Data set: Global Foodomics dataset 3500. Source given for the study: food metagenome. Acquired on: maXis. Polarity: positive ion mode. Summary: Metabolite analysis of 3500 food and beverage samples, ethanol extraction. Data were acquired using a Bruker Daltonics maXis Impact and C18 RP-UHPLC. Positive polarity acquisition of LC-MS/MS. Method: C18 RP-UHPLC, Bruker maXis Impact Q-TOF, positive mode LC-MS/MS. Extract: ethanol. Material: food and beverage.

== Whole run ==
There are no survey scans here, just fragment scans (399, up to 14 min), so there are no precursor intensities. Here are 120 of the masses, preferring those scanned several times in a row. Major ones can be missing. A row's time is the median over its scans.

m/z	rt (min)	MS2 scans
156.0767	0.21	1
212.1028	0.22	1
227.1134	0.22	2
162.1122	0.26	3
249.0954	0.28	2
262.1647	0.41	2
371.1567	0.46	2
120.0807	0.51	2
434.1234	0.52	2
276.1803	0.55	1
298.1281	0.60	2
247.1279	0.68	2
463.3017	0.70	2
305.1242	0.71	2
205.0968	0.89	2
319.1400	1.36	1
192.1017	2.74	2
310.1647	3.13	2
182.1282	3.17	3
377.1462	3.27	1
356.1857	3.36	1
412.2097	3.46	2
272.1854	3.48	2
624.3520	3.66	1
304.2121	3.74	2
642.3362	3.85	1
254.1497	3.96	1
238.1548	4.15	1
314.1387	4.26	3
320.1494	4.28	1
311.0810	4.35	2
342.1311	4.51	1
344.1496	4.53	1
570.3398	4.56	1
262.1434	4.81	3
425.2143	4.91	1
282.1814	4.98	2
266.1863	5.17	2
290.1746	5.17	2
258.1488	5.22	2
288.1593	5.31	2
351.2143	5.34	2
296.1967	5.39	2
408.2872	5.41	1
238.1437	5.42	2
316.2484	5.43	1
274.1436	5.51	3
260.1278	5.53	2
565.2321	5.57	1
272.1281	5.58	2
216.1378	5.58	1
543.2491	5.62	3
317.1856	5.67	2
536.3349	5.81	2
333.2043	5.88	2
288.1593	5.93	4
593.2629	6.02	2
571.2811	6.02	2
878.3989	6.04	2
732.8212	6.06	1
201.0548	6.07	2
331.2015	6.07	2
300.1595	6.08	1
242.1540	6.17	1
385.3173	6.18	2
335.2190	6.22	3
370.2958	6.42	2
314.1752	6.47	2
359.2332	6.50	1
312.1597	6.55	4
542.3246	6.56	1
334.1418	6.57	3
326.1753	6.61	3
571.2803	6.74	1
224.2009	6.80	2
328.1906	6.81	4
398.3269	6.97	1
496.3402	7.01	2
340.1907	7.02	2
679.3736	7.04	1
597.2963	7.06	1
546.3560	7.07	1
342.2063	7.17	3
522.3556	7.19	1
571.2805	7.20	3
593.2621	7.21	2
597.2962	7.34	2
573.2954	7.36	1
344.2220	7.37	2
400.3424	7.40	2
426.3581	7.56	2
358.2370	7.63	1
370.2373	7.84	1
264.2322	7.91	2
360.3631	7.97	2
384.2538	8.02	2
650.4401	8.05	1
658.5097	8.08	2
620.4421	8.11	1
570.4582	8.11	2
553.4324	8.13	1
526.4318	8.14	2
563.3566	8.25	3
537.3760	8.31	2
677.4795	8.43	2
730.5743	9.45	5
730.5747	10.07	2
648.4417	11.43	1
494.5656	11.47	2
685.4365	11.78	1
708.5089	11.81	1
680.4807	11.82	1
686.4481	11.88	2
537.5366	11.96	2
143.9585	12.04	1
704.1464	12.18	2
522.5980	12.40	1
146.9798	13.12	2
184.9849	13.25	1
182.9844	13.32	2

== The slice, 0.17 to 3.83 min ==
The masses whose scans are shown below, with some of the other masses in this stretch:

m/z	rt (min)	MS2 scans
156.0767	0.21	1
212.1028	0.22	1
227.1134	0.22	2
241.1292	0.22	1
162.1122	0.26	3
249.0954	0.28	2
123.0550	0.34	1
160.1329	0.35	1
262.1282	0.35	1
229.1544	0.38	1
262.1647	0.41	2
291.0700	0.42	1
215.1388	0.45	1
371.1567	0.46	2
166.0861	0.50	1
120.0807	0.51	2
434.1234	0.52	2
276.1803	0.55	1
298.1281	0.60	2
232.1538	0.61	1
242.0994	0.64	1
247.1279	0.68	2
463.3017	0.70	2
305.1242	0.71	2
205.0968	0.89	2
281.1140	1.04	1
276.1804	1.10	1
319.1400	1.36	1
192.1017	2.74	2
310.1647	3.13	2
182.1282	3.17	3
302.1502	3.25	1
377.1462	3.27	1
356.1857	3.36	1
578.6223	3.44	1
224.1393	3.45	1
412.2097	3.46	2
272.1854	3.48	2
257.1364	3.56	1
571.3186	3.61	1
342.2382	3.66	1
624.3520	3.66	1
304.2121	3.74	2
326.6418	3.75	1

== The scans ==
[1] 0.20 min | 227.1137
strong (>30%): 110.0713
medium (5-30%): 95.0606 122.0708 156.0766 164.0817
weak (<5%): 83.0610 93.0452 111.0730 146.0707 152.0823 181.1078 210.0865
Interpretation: Carnosine, C9H14N4O3, [M+H]+, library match (level 2). SMILES NCCC(O)=NC(Cc1cnc[nH]1)C(=O)O. Class: Peptidomimetics.
Fragment ions: m/z 83.0610 C4H7N2+ from *Cc1cnc[nH]1; m/z 93.0452 C5H5N2+; m/z 95.0606 C5H7N2+; m/z 110.0713 C5H8N3+ histidine immonium; m/z 122.0708 C6H8N3+; m/z 146.0707 C8H8N3+; m/z 152.0823 C7H10N3O+ (C2H5NO2 lost); m/z 156.0766 C6H10N3O2+ (C3H5NO lost); m/z 164.0817 C8H10N3O+ (CH5NO2 lost); m/z 181.1078 C8H13N4O+ (CH2O2 lost); m/z 210.0865 C9H12N3O3+ (NH3 lost)

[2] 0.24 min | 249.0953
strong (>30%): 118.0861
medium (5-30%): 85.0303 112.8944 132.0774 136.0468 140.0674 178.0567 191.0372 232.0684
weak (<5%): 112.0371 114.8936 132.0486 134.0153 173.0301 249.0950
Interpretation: Appears at about the same time as scan 1, and the two masses fit one molecule, C9H14N4O3, as [M+H]+ there and [M+Na]+ here. [M+Na]+ of C9H14N4O3, probably Carnosine, NCCC(=O)NC(Cc1cnc[nH]1)C(=O)O. (p = 0.82). Likely class: Peptidomimetics. This ion alone may not settle the call.
Fragment ions: m/z 112.0371 C3H7NNaO2+; m/z 118.0861 C5H12NO2+; m/z 140.0674 C5H11NNaO2+; m/z 232.0684 C9H11N3NaO3+ (NH3 lost); m/z 249.0950 C9H14N4NaO3+ (precursor)

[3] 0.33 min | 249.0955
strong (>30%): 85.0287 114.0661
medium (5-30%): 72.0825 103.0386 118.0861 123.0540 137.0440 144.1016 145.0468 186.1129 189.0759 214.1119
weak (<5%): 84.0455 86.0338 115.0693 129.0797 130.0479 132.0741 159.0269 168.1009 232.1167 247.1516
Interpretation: Elutes with scan 1, and the two masses fit one molecule, C9H14N4O3, as [M+H]+ there and [M+Na]+ here. [M+Na]+ of C9H14N4O3, probably Carnosine, NCCC(=O)NC(Cc1cnc[nH]1)C(=O)O. This ion alone may not settle the call. (p = 0.78).
Fragment ions: m/z 85.0287 C4H5O2+; m/z 103.0386 C4H7O3+; m/z 114.0661 C4H8N3O+; m/z 118.0861 C5H12NO2+; m/z 130.0479 C3H9NNaO3+; m/z 144.1016 C7H14NO2+

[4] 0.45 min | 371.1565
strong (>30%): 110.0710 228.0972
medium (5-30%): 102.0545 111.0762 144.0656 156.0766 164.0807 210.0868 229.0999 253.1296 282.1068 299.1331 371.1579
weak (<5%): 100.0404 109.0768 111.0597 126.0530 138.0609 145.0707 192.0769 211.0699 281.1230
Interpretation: By mass alone: 156.0766 C6H10N3O2+, 144.0656 C6H10NO3+, 110.0710 C5H8N3+, 102.0545 C4H8NO2+. Commonly read as 110.0710 (histidine immonium), though other structures fit.

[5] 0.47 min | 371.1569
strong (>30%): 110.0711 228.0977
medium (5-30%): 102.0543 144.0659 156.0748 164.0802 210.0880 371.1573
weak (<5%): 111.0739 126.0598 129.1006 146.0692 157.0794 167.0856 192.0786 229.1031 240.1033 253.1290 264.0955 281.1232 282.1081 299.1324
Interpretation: Best ion formula, uncertain: C14H27O11+. This ion alone may not settle the call. Much of the strong signal is not assigned to this ion.

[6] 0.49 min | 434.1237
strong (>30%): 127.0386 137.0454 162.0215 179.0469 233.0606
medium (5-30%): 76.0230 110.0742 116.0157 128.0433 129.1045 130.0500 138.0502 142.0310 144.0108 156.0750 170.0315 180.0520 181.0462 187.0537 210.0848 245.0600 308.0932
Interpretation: Likely formula C16H23N3O9S ([M+H]+, ion C16H24N3O9S+). (p = 0.73). Likely class: Carboxylic acids and derivatives.
Fragment ions: m/z 116.0157 C4H6NOS+; m/z 127.0386 C6H7O3+; m/z 130.0500 C5H8NO3+; m/z 144.0108 C5H6NO2S+; m/z 162.0215 C5H8NO3S+; m/z 181.0462 C4H9N2O6+; m/z 245.0600 C9H13N2O4S+

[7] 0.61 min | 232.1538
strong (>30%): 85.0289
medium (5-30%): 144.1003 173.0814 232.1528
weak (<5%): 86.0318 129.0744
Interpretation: C11H21NO4, seen as [M+H]+: CAR 4:0. Belongs to acylcarnitine.
Fragment ions: m/z 85.0289 C4H5O2+; m/z 173.0814 C8H13O4+ (C3H9N lost); m/z 232.1528 C11H22NO4+ (precursor)

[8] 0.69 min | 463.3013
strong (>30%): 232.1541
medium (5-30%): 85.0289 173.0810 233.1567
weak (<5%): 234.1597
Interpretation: Ion formula C22H43N2O8+; adduct and structure open. (p = 0.97).
Fragment ions: m/z 85.0289 C4H5O2+; m/z 173.0810 C8H13O4+; m/z 232.1541 C11H22NO4+

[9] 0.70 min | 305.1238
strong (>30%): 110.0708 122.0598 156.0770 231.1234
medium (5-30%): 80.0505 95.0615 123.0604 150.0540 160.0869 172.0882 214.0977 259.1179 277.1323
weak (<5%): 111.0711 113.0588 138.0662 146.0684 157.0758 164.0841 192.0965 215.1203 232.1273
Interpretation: Likely formula C14H16N4O4 ([M+H]+, ion C14H17N4O4+). (p = 0.83). Likely class: Carboxylic acids and derivatives.
Fragment ions: m/z 110.0708 C5H8N3+; m/z 122.0598 C7H8NO+; m/z 150.0540 C8H8NO2+; m/z 156.0770 C6H10N3O2+; m/z 160.0869 C9H10N3+; m/z 172.0882 C12H12O+•; m/z 214.0977 C12H12N3O+ (C2H5NO3 lost); m/z 231.1234 C12H15N4O+ (C2H2O3 lost); m/z 259.1179 C13H15N4O2+ (CH2O2 lost)
Chance of each structure for C14H16N4O4 [M+H]+: O=Cc1cccn1CCC(=O)NC(Cc1cnc[nH]1)C(=O)O (in silico) (0.14); CC(=O)c1cccn1CC(=O)NC(Cc1cnc[nH]1)C(=O)O (in silico) (0.03); other (0.83)

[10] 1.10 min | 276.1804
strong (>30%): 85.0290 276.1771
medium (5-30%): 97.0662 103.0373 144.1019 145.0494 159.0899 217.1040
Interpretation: Level 3: CAR 6:0;O | C13H25NO5 | [M+H]+.
Fragment ions: m/z 85.0290 C4H5O2+; m/z 144.1019 C7H14NO2+; m/z 145.0494 C6H9O4+; m/z 276.1771 C13H26NO5+ (precursor)

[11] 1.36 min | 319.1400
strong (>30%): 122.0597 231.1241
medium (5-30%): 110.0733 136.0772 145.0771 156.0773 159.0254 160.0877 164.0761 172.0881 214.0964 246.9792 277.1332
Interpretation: Likely formula C15H18N4O4 ([M+H]+, ion C15H19N4O4+). (p = 0.87). Likely class: Carboxylic acids and derivatives.
Fragment ions: m/z 122.0597 C7H8NO+; m/z 156.0773 C6H10N3O2+; m/z 160.0877 C9H10N3+; m/z 214.0964 C12H12N3O+; m/z 231.1241 C12H15N4O+ (C3H4O3 lost)
Chance of each structure for C15H18N4O4 [M+H]+: CC(=O)c1cccn1CCC(=O)NC(Cc1cnc[nH]1)C(=O)O (in silico) (0.17); other (0.83)

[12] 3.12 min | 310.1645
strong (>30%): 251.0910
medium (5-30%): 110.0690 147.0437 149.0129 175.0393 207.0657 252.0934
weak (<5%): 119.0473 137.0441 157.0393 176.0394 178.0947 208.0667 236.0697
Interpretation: Best ion formula, uncertain: C16H24NO5+. This ion alone may not settle the call. (p = 0.72).
Fragment ions: m/z 147.0437 C9H7O2+; m/z 207.0657 C11H11O4+; m/z 251.0910 C13H15O5+ (C3H9N lost)

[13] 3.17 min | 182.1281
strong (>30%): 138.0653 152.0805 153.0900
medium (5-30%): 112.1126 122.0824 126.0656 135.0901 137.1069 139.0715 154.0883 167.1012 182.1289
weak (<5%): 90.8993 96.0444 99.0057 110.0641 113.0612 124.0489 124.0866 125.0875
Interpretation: Likely formula C9H15N3O ([M+H]+, ion C9H16N3O+). A better scan would help confirm this. (p = 0.90).
Fragment ions: m/z 96.0444 C5H6NO+ (C4H10N2 lost); m/z 112.1126 C7H14N+ (C2H2N2O lost); m/z 124.0866 C6H10N3+ (C3H6O lost); m/z 126.0656 C5H8N3O+ (C4H8 lost); m/z 137.1069 C8H13N2+ (CH3NO lost); m/z 138.0653 C6H8N3O+ (C3H8 lost); m/z 153.0900 C7H11N3O+•; m/z 182.1289 C9H16N3O+ (precursor)

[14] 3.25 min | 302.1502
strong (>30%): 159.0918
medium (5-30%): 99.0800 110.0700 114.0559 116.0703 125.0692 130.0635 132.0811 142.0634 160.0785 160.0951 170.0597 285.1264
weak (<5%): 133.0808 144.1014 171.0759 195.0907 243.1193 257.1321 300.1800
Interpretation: [M+H]+ of C16H19N3O3; probably trp-pro, NC(Cc1c[nH]c2ccccc12)C(=O)N1CCCC1C(=O)O or a near isomer. (p = 0.83). Likely class: Carboxylic acids and derivatives.
Fragment ions: m/z 99.0800 C6H11O+; m/z 114.0559 C5H8NO2+; m/z 116.0703 C5H10NO2+; m/z 132.0811 C9H10N+; m/z 144.1014 C7H14NO2+; m/z 159.0918 C10H11N2+; m/z 170.0597 C11H8NO+; m/z 171.0759 C7H11N2O3+

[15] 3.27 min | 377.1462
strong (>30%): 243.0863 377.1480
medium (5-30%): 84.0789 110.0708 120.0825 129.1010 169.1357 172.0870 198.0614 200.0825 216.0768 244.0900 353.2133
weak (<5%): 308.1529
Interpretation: Tentatively Riboflavin, Cc1cc2nc3c(=O)[nH]c(=O)nc-3n(CC(O)C(O)C(O)CO)c2cc1C (C17H20N4O6, [M+H]+). This ion alone may not settle the call. (p = 0.59).
Fragment ions: m/z 110.0708 C5H8N3+; m/z 172.0870 C10H10N3+; m/z 200.0825 C11H10N3O+; m/z 216.0768 C11H10N3O2+; m/z 377.1480 C17H21N4O6+ (precursor)

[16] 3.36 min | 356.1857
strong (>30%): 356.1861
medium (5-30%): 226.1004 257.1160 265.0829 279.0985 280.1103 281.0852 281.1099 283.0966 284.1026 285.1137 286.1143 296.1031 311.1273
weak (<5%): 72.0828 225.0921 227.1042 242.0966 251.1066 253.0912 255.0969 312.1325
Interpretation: Best ion formula, uncertain: C21H26NO4+. A better scan would help confirm this.

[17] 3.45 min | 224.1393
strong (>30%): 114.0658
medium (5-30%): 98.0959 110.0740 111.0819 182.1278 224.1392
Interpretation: Tentative formulas, best first: C11H18N3O2+ 0.52. Under C11H18N3O2+: assigned product ions: 182.1278 C9H16N3O+, 114.0658 C4H8N3O+, 98.0959 C6H12N+.

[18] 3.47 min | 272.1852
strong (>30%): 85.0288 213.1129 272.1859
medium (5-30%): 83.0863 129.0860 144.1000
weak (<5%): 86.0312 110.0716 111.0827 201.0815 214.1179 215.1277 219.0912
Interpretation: Ion formula C14H26NO4+; adduct and structure open. (p = 1.00). Likely class: Fatty Acyls.
Fragment ions: m/z 83.0863 C6H11+; m/z 85.0288 C4H5O2+; m/z 213.1129 C11H17O4+ (C3H9N lost); m/z 272.1859 C14H26NO4+ (precursor)

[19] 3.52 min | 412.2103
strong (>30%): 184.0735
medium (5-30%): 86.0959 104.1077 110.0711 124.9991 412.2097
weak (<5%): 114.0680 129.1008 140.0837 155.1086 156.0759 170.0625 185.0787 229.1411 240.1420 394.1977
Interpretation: A weak lead: LPC 9:1;O, C17H34NO8P, [M+H]+. (p = 0.50).
Fragment ions: m/z 86.0959 C5H12N+; m/z 104.1077 C5H14NO+; m/z 124.9991 C2H6O4P+; m/z 184.0735 C5H15NO4P+; m/z 394.1977 C17H33NO7P+ (H2O lost); m/z 412.2097 C17H35NO8P+ (precursor)

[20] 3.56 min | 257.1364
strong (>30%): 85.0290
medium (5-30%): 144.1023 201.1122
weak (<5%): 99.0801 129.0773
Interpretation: No annotation.

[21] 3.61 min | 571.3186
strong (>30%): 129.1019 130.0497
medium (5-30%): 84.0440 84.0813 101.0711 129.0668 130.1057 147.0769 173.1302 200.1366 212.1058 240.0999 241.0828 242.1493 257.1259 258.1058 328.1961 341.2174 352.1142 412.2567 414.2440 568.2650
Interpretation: By mass alone: 130.0497 C5H8NO3+, 101.0711 C4H9N2O+, 84.0813 C5H10N+, 84.0440 C4H6NO+. Commonly read as 84.0813 (lysine or pipecolate immonium), 84.0440 (glutamate or glutamine fragment), though other structures fit.

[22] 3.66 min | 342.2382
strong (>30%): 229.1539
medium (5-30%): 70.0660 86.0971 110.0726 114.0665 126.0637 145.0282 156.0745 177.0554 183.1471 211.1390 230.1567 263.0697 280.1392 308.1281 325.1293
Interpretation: Likely formula C17H31N3O4 ([M+H]+, ion C17H32N3O4+). A better scan would help confirm this. (p = 0.85).
Fragment ions: m/z 70.0660 C4H8N+; m/z 86.0971 C5H12N+; m/z 114.0665 C4H8N3O+; m/z 145.0282 C9H5O2+; m/z 177.0554 C10H9O3+; m/z 229.1539 C11H21N2O3+
Chance of each structure for C17H31N3O4 [M+H]+: diprotin A, CCC(C)C(N)C(=O)N1CCCC1C(=O)NC(C(=O)O)C(C)CC (0.18); Leu-Pro-Ile, CCC(C)C(NC(=O)C1CCCN1C(=O)C(N)CC(C)C)C(=O)O (0.04); Ile-Pro-Leu, CCC(C)C(N)C(=O)N1CCCC1C(=O)NC(CC(C)C)C(=O)O (0.04); other (0.74)

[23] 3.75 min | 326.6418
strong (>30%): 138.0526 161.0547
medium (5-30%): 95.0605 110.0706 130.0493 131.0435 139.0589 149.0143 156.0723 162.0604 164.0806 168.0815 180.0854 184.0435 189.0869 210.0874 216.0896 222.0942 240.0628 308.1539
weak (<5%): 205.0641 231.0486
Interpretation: By mass alone: 110.0706 C5H8N3+, 95.0605 C5H7N2+.

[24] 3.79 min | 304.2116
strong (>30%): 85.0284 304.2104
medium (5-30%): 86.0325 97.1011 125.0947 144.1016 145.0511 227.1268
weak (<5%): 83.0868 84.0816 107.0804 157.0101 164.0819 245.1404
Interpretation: acylcarnitine; CAR 8:0;O; C15H29NO5; [M+H]+. The places of the oxygens and of any double bond are not determined.
Fragment ions: m/z 84.0816 C5H10N+; m/z 85.0284 C4H5O2+; m/z 97.1011 C7H13+; m/z 144.1016 C7H14NO2+; m/z 227.1268 C12H19O4+; m/z 304.2104 C15H30NO5+ (precursor)

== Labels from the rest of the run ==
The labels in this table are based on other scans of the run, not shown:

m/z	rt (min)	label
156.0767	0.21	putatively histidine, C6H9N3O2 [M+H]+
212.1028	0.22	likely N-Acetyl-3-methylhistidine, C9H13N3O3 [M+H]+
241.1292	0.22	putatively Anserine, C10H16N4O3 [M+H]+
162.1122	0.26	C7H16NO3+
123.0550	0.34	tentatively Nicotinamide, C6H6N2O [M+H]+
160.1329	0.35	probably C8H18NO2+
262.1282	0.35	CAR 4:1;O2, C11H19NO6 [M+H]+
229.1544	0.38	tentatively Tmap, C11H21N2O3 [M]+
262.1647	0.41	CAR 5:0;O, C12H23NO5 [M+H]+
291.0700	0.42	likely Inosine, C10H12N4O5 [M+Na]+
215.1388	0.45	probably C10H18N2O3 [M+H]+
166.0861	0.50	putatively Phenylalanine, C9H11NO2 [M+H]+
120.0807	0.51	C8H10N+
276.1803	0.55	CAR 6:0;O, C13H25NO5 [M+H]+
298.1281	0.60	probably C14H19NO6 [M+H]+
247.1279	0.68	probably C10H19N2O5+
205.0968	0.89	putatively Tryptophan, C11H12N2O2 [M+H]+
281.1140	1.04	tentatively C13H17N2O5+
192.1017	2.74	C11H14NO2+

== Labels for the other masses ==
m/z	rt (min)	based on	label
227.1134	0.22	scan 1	putatively Carnosine, C9H14N4O3 [M+H]+
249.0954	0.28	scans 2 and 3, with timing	probably [M+Na]+ of the molecule that gives 227.1134 (putatively Carnosine)
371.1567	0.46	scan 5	tentatively C14H27O11+ (the spectrum may be mixed)
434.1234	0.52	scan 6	probably C16H23N3O9S [M+H]+
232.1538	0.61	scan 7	putatively CAR 4:0, C11H21NO4 [M+H]+
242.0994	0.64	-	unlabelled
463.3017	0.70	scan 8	C22H43N2O8+
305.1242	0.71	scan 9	probably C14H16N4O4 [M+H]+
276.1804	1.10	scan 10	CAR 6:0;O, C13H25NO5 [M+H]+
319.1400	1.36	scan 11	probably C15H18N4O4 [M+H]+
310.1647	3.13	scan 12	tentatively C16H24NO5+
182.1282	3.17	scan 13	probably C9H15N3O [M+H]+
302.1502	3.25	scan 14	likely trp-pro or an isomer, C16H19N3O3 [M+H]+
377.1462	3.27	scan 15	tentatively Riboflavin, C17H20N4O6 [M+H]+
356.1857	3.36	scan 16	tentatively C21H26NO4+
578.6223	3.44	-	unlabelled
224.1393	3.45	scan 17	unlabelled
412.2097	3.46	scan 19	tentatively LPC 9:1;O, C17H34NO8P [M+H]+
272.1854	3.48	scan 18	C14H26NO4+
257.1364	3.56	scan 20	unlabelled
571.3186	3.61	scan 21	unlabelled
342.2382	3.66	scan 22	probably C17H31N3O4 [M+H]+
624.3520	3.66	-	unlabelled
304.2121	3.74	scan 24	CAR 8:0;O, C15H29NO5 [M+H]+
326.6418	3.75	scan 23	unlabelled

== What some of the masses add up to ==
- At 0.22 min, 2 masses probably come from one molecule, putatively Carnosine (C9H14N4O3): 227.1134 [M+H]+ and 249.0954 [M+Na]+.